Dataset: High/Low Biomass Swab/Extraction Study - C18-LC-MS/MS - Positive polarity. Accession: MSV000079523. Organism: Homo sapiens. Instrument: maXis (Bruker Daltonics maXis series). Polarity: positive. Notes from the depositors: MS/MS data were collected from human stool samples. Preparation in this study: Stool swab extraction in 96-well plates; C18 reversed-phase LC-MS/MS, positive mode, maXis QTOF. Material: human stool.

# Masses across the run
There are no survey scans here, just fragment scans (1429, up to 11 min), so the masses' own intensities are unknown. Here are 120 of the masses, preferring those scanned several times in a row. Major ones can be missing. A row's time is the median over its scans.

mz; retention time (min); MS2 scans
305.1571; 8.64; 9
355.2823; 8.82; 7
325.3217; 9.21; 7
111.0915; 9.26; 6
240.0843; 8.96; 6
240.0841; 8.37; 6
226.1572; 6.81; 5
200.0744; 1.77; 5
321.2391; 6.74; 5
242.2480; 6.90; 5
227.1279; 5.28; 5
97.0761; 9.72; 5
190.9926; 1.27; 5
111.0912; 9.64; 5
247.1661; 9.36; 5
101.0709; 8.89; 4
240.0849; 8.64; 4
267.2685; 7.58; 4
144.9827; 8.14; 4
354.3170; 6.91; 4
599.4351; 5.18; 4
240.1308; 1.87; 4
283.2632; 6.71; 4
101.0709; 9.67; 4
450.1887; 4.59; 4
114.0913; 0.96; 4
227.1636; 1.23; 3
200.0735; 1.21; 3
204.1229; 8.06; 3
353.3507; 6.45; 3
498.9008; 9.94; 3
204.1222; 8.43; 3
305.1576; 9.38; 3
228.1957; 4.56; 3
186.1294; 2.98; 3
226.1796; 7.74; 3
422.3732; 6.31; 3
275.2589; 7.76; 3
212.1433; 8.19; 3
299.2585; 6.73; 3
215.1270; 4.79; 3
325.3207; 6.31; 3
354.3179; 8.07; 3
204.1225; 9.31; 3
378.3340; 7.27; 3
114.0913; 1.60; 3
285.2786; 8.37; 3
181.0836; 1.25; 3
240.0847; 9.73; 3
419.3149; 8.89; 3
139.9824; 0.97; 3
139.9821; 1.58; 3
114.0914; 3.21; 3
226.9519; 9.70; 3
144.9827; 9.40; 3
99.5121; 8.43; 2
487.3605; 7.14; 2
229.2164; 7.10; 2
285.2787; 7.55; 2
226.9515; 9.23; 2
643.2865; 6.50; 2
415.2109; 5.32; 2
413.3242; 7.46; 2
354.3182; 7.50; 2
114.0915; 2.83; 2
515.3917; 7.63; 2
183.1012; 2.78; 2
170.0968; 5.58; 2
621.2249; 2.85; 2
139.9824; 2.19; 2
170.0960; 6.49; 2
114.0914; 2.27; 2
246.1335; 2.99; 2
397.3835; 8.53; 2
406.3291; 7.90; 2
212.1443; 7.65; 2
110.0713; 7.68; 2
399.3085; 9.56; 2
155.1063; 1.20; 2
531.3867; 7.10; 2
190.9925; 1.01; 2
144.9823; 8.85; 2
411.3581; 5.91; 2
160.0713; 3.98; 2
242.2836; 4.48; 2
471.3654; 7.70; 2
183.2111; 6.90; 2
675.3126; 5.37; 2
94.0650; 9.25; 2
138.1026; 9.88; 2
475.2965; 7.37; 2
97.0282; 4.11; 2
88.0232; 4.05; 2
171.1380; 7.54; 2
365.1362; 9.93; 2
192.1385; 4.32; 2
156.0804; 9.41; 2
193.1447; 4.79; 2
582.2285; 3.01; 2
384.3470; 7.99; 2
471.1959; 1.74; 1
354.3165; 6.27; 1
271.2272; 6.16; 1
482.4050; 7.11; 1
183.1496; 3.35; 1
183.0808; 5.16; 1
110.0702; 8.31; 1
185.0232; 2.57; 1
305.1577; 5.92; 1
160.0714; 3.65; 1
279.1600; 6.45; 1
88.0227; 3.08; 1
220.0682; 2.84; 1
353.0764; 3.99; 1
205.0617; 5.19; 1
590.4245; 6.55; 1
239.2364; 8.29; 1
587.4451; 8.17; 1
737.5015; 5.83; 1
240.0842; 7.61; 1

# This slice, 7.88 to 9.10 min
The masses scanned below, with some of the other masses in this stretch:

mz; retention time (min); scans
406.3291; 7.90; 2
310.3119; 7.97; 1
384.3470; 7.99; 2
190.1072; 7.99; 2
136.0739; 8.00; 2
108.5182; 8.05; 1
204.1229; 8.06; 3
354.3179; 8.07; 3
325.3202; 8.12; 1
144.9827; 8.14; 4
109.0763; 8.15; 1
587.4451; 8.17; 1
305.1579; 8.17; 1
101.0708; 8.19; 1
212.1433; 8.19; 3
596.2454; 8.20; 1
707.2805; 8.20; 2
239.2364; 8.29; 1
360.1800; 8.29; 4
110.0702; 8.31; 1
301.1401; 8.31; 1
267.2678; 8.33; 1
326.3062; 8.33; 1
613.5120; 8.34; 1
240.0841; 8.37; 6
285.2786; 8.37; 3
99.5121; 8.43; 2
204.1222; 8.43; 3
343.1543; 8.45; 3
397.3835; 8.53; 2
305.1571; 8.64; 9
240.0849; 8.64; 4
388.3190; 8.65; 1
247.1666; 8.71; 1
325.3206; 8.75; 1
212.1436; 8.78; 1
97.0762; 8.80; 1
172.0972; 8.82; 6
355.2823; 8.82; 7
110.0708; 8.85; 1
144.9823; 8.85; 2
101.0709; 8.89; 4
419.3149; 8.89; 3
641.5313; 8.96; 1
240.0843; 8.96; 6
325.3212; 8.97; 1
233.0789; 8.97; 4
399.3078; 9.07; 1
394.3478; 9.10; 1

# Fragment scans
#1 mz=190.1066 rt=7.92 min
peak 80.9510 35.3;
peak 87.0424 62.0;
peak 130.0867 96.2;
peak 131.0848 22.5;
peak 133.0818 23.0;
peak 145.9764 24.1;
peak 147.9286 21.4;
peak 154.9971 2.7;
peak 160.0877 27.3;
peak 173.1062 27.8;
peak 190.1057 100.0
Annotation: The ion is C8H16NO4+. This scan alone may not settle the call.

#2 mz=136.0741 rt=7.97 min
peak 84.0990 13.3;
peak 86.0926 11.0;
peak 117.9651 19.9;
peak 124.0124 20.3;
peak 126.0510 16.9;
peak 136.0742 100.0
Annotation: Tentative composition C6H11NNaO+. This scan alone may not settle the call.

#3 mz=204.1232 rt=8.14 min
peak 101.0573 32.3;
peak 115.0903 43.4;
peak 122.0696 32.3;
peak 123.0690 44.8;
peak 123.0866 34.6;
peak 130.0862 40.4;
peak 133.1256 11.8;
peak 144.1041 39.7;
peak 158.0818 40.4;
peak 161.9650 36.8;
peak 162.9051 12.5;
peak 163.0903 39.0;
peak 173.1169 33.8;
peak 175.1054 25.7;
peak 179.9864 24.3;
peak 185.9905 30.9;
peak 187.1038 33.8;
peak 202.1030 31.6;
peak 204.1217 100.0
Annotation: Tentative composition C9H18NO4+. This spectrum alone may not be enough to confirm it.

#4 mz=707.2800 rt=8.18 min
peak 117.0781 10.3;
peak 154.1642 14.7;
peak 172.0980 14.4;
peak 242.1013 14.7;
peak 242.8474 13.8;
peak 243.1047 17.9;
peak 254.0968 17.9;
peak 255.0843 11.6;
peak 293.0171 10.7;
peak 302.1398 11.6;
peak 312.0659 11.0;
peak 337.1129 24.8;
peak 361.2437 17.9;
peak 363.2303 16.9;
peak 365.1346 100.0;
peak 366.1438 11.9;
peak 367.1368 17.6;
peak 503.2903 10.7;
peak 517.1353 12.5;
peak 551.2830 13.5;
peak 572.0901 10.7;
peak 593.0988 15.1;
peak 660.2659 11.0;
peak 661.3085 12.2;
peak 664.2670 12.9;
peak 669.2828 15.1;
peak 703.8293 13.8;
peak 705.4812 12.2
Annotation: Tentative composition C40H44NaO10+. This ion alone may not settle the call.

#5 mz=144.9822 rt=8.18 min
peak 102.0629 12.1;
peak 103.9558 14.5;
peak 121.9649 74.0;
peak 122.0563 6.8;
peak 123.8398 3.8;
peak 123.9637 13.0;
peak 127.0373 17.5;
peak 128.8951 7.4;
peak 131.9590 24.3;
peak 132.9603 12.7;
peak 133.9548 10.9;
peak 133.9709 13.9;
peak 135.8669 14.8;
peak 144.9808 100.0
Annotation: Probably not a sample metabolite as such: iron adduct ion, FeC3H7NO2+. This scan alone may not settle the call. (p = 0.93)

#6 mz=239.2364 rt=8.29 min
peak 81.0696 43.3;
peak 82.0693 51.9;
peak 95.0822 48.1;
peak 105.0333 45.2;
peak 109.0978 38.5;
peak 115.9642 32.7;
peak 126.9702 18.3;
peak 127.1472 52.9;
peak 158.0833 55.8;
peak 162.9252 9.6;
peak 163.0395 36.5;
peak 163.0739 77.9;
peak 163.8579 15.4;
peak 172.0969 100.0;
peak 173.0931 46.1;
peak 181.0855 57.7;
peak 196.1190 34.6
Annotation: Tentative composition C16H31O+. This scan alone may not settle the call. Some main peaks are unassigned, so the spectrum may be mixed.

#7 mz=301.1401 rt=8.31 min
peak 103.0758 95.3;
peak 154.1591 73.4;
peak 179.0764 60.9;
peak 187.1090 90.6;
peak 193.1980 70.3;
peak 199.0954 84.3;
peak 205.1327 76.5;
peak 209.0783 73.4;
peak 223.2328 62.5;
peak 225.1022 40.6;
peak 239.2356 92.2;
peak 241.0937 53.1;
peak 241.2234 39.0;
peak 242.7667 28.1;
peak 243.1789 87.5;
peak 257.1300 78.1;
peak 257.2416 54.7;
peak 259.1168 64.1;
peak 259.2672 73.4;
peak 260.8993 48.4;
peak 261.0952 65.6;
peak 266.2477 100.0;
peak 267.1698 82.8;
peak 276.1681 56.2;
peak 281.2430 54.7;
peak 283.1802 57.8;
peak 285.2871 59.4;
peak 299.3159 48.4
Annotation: Small ions: 154.1591 C10H20N+.

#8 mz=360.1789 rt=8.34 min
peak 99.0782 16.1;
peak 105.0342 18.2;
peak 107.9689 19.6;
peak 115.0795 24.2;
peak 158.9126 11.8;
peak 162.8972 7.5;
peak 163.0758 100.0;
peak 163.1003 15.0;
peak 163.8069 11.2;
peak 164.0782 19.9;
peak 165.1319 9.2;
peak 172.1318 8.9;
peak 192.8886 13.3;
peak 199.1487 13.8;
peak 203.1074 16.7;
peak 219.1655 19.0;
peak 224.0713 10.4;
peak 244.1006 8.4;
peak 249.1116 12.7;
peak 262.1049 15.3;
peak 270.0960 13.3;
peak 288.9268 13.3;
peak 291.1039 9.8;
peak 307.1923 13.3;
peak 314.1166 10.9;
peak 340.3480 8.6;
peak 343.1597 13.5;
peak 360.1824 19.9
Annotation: Tentative composition C20H26NO5+. This scan alone may not settle the call.

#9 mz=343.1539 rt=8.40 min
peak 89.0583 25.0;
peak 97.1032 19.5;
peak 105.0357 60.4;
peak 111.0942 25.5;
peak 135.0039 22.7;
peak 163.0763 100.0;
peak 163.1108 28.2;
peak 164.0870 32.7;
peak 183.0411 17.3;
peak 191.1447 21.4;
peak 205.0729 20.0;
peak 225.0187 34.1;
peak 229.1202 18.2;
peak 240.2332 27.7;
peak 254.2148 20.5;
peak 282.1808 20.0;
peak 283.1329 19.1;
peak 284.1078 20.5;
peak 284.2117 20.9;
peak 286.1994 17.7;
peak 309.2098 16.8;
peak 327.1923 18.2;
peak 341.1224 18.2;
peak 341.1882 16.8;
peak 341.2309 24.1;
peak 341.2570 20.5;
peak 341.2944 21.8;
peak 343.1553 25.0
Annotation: Tentative composition C20H23O5+. Some main peaks are unassigned, so the spectrum may be mixed.

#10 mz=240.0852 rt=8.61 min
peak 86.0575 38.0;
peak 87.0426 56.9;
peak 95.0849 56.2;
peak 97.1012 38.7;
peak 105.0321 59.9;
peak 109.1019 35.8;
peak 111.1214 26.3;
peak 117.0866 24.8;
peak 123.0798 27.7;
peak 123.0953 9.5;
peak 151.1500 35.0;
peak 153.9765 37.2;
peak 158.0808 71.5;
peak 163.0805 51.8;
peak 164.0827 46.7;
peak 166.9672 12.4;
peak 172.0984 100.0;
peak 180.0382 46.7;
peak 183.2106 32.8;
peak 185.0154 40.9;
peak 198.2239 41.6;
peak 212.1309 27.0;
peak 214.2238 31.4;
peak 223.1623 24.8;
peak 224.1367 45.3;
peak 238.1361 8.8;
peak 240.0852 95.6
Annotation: Small ions: 109.1019 C8H13+, 97.1012 C7H13+, 87.0426 C4H7O2+. Candidate ion formulas, none certain: C11H14NO5+ 0.29.

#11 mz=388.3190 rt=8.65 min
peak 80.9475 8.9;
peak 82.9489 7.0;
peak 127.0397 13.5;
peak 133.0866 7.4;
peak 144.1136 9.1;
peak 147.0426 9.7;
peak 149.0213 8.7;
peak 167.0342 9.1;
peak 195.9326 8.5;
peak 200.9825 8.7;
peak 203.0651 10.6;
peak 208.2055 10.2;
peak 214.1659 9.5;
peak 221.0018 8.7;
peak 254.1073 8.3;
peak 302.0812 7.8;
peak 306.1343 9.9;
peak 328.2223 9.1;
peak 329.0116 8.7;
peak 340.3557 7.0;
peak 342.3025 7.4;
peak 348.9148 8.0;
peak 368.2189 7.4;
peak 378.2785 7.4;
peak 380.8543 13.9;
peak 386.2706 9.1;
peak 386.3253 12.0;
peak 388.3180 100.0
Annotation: Unassigned.

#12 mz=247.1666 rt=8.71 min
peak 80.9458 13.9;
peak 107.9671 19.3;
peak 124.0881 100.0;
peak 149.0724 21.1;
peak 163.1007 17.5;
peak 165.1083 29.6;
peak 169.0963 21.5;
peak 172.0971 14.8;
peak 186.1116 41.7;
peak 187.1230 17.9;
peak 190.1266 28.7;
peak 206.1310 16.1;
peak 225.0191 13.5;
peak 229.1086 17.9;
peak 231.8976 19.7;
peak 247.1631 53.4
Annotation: The ion at 124.0881 would be the monomer if this is a proton-bound dimer. Candidate ion formulas, none certain: C11H23N2O4+ 0.13.

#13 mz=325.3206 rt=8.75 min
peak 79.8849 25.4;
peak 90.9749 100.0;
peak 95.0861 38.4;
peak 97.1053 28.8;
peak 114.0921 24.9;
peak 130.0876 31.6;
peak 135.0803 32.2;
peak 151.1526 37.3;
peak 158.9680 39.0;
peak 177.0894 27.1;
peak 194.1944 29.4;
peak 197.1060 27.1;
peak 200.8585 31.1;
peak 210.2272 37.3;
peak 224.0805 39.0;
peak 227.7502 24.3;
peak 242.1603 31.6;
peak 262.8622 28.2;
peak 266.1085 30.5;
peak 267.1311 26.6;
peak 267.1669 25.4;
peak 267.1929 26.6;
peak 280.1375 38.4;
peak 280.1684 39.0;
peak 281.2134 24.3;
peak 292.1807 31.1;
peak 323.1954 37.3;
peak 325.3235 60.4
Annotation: Small ions: 95.0861 C7H11+.

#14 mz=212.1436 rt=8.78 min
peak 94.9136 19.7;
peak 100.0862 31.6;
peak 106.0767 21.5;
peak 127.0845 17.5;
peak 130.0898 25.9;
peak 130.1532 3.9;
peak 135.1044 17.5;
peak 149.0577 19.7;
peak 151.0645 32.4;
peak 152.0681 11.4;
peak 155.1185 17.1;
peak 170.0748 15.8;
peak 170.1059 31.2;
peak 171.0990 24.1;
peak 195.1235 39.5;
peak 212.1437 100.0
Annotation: Tentative composition C15H18N+. This scan alone may not settle the call. Some main peaks are unassigned, so the spectrum may be mixed.

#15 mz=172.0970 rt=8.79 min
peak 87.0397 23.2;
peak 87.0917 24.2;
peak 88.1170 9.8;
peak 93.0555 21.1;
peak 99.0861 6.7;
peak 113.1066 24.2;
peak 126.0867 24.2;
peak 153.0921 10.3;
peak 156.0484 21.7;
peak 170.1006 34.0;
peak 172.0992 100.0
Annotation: No confident match or formula.

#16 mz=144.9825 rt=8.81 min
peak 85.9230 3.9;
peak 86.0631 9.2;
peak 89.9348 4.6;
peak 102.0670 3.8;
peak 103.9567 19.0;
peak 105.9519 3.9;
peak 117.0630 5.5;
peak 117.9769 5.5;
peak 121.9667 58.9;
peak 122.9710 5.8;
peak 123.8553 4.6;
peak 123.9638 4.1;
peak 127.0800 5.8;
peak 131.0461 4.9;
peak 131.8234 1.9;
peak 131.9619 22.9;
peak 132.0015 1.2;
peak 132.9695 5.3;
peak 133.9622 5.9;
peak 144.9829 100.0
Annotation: Probably not a sample metabolite as such: iron adduct ion, FeC3H7NO2+. (p = 0.95)

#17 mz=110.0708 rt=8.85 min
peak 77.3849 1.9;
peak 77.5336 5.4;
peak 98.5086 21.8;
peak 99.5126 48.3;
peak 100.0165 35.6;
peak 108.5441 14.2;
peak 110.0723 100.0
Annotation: Tentative composition C5H8N3+. This scan alone may not settle the call.

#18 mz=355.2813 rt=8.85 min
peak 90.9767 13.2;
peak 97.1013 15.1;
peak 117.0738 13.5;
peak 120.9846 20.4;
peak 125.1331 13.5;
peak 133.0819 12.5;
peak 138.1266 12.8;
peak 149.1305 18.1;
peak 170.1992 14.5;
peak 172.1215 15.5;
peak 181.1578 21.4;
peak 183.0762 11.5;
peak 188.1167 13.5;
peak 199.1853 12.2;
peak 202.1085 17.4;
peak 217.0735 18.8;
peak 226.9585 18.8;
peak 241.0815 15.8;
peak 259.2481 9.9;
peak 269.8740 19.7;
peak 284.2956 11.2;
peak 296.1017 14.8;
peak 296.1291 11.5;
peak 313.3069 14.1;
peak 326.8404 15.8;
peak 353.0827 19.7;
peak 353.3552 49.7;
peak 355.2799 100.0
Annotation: Small ions: 125.1331 C9H17+, 97.1013 C7H13+.

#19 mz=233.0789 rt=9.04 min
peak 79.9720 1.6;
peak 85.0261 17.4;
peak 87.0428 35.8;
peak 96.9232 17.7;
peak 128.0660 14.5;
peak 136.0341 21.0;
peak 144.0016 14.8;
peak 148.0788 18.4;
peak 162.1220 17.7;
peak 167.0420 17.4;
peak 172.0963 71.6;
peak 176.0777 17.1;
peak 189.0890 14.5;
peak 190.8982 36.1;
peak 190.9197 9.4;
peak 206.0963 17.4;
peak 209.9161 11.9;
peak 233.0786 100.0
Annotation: Precursor loses CO2 to 189.0890. Small ions: 87.0428 C4H7O2+.

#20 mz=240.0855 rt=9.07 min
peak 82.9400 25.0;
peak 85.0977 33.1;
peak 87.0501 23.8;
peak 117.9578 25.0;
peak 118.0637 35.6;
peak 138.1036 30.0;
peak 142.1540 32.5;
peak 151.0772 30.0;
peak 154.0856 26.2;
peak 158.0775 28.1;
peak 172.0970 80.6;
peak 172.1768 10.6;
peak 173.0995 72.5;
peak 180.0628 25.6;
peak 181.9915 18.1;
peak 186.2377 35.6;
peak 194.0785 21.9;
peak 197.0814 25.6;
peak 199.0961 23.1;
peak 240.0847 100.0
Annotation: Precursor loses CH2O2 to 194.0785, C2H4O2 to 180.0628, C3H2O3 to 154.0856.

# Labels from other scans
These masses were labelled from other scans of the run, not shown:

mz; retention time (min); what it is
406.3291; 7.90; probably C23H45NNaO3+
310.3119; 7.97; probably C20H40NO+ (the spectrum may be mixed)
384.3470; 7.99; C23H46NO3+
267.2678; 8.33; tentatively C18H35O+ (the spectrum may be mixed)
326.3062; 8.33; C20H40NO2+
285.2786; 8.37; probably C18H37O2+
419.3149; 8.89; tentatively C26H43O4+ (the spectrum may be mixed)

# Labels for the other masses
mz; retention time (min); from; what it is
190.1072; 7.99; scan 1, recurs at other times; probably C8H16NO4+ (perhaps background, or a peak's tail)
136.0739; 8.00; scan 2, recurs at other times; tentatively C6H11NNaO+ (perhaps background, or a peak's tail)
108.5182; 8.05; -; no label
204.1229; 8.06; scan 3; tentatively C9H18NO4+
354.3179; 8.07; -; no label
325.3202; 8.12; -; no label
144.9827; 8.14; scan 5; probably an iron adduct ion
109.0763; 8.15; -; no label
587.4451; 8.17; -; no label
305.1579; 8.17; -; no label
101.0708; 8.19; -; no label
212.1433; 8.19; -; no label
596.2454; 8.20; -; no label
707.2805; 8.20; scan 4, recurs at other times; tentatively C40H44NaO10+ (perhaps background, or a peak's tail)
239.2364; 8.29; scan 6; tentatively C16H31O+ (the spectrum may be mixed)
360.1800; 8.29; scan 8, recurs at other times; tentatively C20H26NO5+ (perhaps background, or a peak's tail)
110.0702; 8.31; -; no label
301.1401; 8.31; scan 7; no label
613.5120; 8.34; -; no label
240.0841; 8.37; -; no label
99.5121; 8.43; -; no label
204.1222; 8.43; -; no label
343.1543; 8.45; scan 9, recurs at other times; tentatively C20H23O5+ (the spectrum may be mixed) (perhaps background, or a peak's tail)
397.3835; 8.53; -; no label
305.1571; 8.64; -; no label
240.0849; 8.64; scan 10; no label
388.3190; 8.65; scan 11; no label
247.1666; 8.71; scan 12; no label
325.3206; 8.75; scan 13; no label
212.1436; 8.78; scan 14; tentatively C15H18N+ (the spectrum may be mixed)
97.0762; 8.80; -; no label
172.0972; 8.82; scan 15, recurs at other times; no label (perhaps background, or a peak's tail)
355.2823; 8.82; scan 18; no label
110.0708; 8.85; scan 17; tentatively C5H8N3+
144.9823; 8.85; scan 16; probably an iron adduct ion
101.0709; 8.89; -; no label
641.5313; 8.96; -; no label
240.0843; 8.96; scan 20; no label
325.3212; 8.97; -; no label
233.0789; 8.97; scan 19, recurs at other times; no label (perhaps background, or a peak's tail)
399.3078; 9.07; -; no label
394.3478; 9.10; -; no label